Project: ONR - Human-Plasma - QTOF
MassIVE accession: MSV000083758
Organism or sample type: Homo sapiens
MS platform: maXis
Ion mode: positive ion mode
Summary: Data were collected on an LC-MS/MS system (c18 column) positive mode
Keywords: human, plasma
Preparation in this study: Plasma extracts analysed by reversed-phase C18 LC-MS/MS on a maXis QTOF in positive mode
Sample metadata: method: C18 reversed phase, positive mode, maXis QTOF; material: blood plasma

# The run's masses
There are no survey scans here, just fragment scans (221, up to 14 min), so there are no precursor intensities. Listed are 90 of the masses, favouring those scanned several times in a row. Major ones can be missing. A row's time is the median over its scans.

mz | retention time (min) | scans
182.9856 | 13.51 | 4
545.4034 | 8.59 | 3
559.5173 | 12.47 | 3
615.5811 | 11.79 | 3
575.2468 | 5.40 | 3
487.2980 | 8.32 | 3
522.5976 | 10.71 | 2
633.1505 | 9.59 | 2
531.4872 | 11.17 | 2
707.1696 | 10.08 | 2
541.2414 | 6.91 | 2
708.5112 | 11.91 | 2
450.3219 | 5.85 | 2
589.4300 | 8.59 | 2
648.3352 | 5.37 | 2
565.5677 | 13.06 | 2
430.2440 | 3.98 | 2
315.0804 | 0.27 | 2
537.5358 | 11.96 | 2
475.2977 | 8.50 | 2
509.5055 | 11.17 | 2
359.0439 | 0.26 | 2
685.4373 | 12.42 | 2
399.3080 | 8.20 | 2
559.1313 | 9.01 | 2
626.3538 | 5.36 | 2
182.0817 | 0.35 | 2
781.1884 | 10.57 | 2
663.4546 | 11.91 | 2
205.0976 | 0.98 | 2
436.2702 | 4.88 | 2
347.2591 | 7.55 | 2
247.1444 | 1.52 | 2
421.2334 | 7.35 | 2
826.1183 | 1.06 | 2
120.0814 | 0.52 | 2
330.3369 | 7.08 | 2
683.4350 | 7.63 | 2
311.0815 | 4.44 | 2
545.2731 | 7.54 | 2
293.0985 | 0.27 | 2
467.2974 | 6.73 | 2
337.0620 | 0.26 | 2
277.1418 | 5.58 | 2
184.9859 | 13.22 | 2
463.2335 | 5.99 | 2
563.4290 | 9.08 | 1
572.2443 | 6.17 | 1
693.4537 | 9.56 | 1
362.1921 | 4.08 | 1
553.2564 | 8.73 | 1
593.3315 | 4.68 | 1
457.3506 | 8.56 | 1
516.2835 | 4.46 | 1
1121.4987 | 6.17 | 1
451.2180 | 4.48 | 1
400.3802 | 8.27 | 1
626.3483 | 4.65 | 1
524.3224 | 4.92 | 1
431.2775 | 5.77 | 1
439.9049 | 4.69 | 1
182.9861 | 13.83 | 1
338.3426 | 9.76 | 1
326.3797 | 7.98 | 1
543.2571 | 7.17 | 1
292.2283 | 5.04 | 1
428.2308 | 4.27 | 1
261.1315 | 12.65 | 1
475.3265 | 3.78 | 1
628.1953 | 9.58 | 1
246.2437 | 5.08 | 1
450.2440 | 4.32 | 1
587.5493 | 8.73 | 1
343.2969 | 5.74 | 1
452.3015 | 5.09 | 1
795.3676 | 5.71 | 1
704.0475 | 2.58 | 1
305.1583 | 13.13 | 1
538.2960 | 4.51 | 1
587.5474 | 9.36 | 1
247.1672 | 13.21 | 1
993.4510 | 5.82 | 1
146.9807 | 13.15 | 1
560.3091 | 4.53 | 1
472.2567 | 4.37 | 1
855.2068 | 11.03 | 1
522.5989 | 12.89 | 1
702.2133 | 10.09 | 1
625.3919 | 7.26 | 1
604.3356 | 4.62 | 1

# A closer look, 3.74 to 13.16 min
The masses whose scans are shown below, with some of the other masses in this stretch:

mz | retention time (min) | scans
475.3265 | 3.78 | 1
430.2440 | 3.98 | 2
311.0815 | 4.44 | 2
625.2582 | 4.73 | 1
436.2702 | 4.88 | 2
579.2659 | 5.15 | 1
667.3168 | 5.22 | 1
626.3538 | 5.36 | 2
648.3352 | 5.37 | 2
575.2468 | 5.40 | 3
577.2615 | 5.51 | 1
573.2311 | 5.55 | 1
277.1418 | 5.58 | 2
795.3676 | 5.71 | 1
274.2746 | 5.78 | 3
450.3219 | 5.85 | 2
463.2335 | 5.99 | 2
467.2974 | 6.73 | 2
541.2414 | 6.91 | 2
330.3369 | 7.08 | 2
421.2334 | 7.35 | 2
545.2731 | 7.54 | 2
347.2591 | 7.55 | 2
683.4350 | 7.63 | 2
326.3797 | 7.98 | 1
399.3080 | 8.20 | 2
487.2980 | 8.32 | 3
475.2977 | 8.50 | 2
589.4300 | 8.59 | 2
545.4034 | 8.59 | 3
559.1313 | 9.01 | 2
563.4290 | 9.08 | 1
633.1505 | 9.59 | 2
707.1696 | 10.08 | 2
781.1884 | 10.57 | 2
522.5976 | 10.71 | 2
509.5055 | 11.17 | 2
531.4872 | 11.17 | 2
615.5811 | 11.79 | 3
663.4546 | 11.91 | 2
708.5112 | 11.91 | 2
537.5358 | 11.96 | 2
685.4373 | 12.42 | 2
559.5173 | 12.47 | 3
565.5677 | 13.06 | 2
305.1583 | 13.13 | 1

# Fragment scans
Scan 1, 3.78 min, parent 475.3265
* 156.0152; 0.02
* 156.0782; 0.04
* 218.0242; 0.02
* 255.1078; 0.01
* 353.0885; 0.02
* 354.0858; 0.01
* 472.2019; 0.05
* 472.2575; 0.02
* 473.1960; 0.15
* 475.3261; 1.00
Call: Ion formula C24H44N4NaO4+; adduct and structure open. Another ion of the same compound would help confirm this.

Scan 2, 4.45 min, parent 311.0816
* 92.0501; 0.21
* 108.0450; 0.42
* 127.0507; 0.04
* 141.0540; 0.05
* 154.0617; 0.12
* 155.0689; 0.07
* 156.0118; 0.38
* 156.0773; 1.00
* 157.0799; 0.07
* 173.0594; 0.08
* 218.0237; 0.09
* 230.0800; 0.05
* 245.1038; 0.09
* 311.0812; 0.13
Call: [M+H]+ of C12H14N4O4S, probably Sulfadimethoxine, COc1cc(NS(=O)(=O)c2ccc(N)cc2)nc(OC)n1. Class: Benzene and substituted derivatives.
Peak assignments: 311.0812 precursor; 245.1038 C12H13N4O2+; 218.0237 C6H8N3O4S+ (*S(=O)(=O)Nc1cc(OC)nc(OC)n1); 156.0773 C6H10N3O2+ (*Nc1cc(OC)nc(OC)n1); 156.0118 C6H6NO2S+ (*S(=O)(=O)c1ccc(N)cc1); 154.0617 C6H8N3O2+ (*Nc1cc(OC)nc(OC)n1); 127.0507 C5H7N2O2+; 108.0450 C6H6NO+; 92.0501 C6H6N+ (*c1ccc(N)cc1)
Candidates for C12H14N4O4S [M+H]+, with the chance of each: Sulfadimethoxine, COc1cc(NS(=O)(=O)c2ccc(N)cc2)nc(OC)n1, p=0.79; sulphamoprine, COc1cc(OC)nc(NS(=O)(=O)c2ccc(N)cc2)n1, p=0.09; Sulfadoxine, COc1ncnc(NS(=O)(=O)c2ccc(N)cc2)c1OC, p=0.05; none of these, p=0.07

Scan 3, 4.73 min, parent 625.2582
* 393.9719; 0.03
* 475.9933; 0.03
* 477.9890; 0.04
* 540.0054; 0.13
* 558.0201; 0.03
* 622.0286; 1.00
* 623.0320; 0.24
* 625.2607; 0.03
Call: Tentative composition C36H37N2O8+. Much of the strong signal is not assigned to this ion.

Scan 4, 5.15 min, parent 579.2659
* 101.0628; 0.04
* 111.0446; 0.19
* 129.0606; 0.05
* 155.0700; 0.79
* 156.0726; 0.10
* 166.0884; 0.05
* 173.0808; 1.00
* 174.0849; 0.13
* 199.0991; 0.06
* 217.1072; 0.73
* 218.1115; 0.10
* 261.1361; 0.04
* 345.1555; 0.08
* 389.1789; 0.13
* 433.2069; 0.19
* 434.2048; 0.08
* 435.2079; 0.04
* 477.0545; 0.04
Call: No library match. No formula scored well. Losses from the precursor: C6H10O4 to 433.2069. Fragments with one fitting formula: 111.0446 C6H7O2+.

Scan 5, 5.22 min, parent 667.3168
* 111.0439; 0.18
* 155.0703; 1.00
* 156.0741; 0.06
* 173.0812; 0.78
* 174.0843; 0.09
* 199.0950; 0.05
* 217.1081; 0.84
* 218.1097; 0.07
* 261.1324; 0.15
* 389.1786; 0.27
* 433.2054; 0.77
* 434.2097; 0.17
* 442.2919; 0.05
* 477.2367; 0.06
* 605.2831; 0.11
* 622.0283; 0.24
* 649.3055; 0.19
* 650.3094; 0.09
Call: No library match. No formula scored well. Losses from the precursor: H2O to 649.3055.

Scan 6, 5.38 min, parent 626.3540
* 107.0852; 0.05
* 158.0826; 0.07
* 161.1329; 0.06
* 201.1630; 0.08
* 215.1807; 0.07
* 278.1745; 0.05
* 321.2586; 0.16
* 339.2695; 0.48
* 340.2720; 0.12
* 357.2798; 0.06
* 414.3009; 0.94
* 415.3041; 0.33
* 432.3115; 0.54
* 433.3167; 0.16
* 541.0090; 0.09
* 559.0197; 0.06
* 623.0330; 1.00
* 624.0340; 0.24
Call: Likely formula C32H51NO11 ([M+H]+, ion C32H52NO11+). Class: Steroids and steroid derivatives.
Peak assignments: 432.3115 C26H42NO4+; 414.3009 C26H40NO3+; 357.2798 C24H37O2+; 339.2695 C24H35O+; 321.2586 C24H33+; 215.1807 C16H23+; 161.1329 C12H17+; 158.0826 C7H12NO3+; 107.0852 C8H11+
Candidates for C32H51NO11 [M+H]+, with the chance of each: Glycochenodeoxycholic acid 3-glucuronide, CC(CCC(=O)NCC(=O)O)C1CCC2C3C(O)CC4CC(OC5OC(C(=O)O)C(O)C(O)C5O)CCC4(C)C3CCC12C, p=0.23; CC(CCC(=O)NCC(=O)O)C1CCC2C3CCC4CC(OC5OC(C(=O)O)C(O)C(O)C5O)CCC4(C)C3CC(O)C12C (in silico), p=0.08; none of these, p=0.69

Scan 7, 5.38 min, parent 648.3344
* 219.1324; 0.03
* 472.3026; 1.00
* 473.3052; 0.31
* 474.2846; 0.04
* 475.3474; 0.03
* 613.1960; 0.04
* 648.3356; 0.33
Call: Comes out with scan 6, and together they fit one molecule, C32H51NO11, as [M+H]+ there and [M+Na]+ here. So this ion is probably C32H51NNaO11+.
Candidates for C32H51NO11 [M+Na]+, with the chance of each: Glycochenodeoxycholic acid 3-glucuronide, CC(CCC(=O)NCC(=O)O)C1CCC2C3C(O)CC4CC(OC5OC(C(=O)O)C(O)C(O)C5O)CCC4(C)C3CCC12C, p=0.11; CC(CCC(=O)NCC(=O)O)C1CCC2C3CCC4CC(OC5OC(C(=O)O)C(O)C(O)C5O)CCC4(C)C3CC(O)C12C (in silico), p=0.08; none of these, p=0.81

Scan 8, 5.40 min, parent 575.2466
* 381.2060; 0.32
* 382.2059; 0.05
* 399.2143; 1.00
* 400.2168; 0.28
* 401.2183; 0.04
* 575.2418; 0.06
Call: Likely formula C28H40O11 ([M+Na]+, ion C28H40NaO11+).
Peak assignments: 575.2418 precursor; 399.2143 C22H32NaO5+

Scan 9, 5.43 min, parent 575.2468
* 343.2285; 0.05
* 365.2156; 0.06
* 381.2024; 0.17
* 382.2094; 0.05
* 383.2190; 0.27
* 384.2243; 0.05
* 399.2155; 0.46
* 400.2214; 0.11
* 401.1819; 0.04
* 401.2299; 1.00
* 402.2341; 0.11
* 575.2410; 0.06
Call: Likely formula C28H40O11 ([M+Na]+, ion C28H40NaO11+).
Peak assignments: 401.2299 C22H34NaO5+; 399.2155 C22H32NaO5+; 383.2190 C22H32NaO4+; 343.2285 C22H31O3+

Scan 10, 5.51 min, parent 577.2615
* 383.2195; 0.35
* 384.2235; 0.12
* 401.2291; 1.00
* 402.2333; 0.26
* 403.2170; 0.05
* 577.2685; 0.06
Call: Tentative composition C28H42NaO11+. This scan alone may not settle the call.

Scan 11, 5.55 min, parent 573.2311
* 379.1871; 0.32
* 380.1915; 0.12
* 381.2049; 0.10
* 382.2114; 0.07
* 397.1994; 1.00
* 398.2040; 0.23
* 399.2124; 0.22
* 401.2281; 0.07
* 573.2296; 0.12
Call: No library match. Candidate ion formulas, none certain: C25H37N2O13+, score 0.17. Losses from the precursor: C6H8O6 to 397.1994.

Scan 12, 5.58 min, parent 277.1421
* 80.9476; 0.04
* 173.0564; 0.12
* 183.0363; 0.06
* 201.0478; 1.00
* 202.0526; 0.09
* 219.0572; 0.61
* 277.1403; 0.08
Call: Ion formula C14H22NaO4+; adduct and structure open. Another ion of the same compound would help confirm this. Much of the strong signal is not assigned to this ion.

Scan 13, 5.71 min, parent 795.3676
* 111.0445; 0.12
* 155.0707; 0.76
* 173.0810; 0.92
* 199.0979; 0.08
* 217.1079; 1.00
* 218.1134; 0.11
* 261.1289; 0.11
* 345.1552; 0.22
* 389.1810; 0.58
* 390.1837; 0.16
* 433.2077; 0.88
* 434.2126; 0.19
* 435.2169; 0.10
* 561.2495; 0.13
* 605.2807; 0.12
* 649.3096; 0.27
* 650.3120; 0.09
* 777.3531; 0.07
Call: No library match. No formula scored well. Losses from the precursor: C6H10O4 to 649.3096. Fragments with one fitting formula: 155.0707 C8H11O3+, 111.0445 C6H7O2+.

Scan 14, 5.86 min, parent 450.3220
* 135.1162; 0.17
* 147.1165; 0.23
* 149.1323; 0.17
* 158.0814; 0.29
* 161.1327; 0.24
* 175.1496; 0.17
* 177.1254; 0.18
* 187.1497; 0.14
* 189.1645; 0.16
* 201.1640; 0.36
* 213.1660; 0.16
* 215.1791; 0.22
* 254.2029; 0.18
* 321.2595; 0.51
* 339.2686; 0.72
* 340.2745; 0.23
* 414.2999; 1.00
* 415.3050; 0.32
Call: Ion formula C26H44NO5+; adduct and structure open. Class: Steroids and steroid derivatives.
Peak assignments: 339.2686 C24H35O+; 321.2595 C24H33+; 254.2029 C19H26+•; 201.1640 C15H21+; 189.1645 C14H21+; 187.1497 C14H19+; 175.1496 C13H19+; 161.1327 C12H17+; 158.0814 C7H12NO3+; 149.1323 C11H17+; 147.1165 C11H15+

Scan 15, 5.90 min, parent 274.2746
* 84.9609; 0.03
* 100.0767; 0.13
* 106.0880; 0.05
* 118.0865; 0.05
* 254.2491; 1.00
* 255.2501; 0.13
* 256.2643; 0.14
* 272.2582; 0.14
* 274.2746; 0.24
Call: Ion formula C16H36NO2+; adduct and structure open.

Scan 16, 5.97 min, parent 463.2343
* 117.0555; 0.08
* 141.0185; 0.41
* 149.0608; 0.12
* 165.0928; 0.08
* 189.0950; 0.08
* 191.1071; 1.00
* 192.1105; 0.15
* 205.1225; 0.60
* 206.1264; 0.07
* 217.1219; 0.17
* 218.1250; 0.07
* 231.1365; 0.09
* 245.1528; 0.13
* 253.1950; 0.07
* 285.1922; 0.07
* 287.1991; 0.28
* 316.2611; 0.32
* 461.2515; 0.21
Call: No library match. No formula scored well. Fragments with one fitting formula: 117.0555 C5H9O3+.

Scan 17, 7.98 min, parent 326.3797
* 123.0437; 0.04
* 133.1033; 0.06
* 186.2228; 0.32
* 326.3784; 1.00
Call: [M]+ of C22H48N; a weak lead is Didecyl-dimethylammonium, CCCCCCCCCC[N+](C)(C)CCCCCCCCCC or something close to it. Class: Organonitrogen compounds.
Peak assignments: 326.3784 precursor; 186.2228 C12H28N+

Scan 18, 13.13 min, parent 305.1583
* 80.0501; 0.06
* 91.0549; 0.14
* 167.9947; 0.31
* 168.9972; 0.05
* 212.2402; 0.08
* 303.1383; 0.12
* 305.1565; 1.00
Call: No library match. No formula scored well. Fragments with one fitting formula: 91.0549 C7H7+, 80.0501 C5H6N+. Possible markers: 91.0549 (benzyl or tropylium).

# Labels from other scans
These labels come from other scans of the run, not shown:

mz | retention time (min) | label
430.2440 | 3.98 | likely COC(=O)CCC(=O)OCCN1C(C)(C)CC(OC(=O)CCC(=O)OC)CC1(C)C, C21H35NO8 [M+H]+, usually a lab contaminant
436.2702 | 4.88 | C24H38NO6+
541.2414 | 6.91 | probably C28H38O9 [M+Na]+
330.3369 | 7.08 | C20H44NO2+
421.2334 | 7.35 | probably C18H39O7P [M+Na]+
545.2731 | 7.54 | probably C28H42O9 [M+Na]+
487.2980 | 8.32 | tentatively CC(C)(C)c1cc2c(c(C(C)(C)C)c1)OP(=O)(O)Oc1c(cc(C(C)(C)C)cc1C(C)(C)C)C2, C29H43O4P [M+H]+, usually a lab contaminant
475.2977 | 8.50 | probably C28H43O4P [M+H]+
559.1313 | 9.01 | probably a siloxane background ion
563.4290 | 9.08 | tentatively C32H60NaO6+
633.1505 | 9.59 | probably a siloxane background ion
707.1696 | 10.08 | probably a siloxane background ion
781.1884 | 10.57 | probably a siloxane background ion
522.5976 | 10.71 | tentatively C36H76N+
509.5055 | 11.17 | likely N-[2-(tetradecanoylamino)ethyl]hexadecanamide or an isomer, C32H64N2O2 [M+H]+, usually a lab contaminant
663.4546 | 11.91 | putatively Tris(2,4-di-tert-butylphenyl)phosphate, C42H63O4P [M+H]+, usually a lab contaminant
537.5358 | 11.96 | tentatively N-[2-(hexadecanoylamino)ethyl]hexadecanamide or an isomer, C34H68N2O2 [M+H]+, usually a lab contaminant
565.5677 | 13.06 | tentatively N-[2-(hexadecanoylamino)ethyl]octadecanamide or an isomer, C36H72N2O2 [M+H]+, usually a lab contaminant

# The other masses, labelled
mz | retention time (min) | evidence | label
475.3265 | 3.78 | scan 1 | probably C24H44N4NaO4+
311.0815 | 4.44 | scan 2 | likely Sulfadimethoxine, C12H14N4O4S [M+H]+, often an added standard
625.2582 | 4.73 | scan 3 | tentatively C36H37N2O8+ (the spectrum may be mixed)
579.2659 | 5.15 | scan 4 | no label
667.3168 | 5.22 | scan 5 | no label
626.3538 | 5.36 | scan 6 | probably C32H51NO11 [M+H]+
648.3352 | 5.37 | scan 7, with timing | probably [M+Na]+ of the molecule that gives 626.3538 (C32H51NO11)
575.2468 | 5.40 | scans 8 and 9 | probably C28H40O11 [M+Na]+
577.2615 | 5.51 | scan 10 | tentatively C28H42NaO11+
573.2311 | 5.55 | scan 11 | no label
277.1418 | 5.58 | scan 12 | probably C14H22NaO4+ (the spectrum may be mixed)
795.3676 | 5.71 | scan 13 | no label
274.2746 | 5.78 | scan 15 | probably C16H36NO2+
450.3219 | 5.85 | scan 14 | C26H44NO5+
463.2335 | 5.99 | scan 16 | no label
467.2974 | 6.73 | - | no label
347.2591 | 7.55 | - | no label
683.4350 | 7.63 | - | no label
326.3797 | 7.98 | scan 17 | tentatively Didecyl-dimethylammonium or an isomer, C22H48N [M]+, usually a lab contaminant
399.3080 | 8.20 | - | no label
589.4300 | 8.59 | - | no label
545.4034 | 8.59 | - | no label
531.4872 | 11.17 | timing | probably [M+Na]+ of the molecule that gives 509.5055 (C32H64N2O2), usually a lab contaminant
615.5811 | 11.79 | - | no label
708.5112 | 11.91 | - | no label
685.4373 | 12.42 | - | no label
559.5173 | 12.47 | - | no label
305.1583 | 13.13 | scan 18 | no label

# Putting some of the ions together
- At 5.36 min, 2 masses probably come from one molecule, C32H51NO11: 626.3538 [M+H]+ and 648.3352 [M+Na]+.
- At 11.17 min, 2 masses probably come from one molecule, likely N-[2-(tetradecanoylamino)ethyl]hexadecanamide or an isomer (C32H64N2O2), usually a lab contaminant: 509.5055 [M+H]+ and 531.4872 [M+Na]+.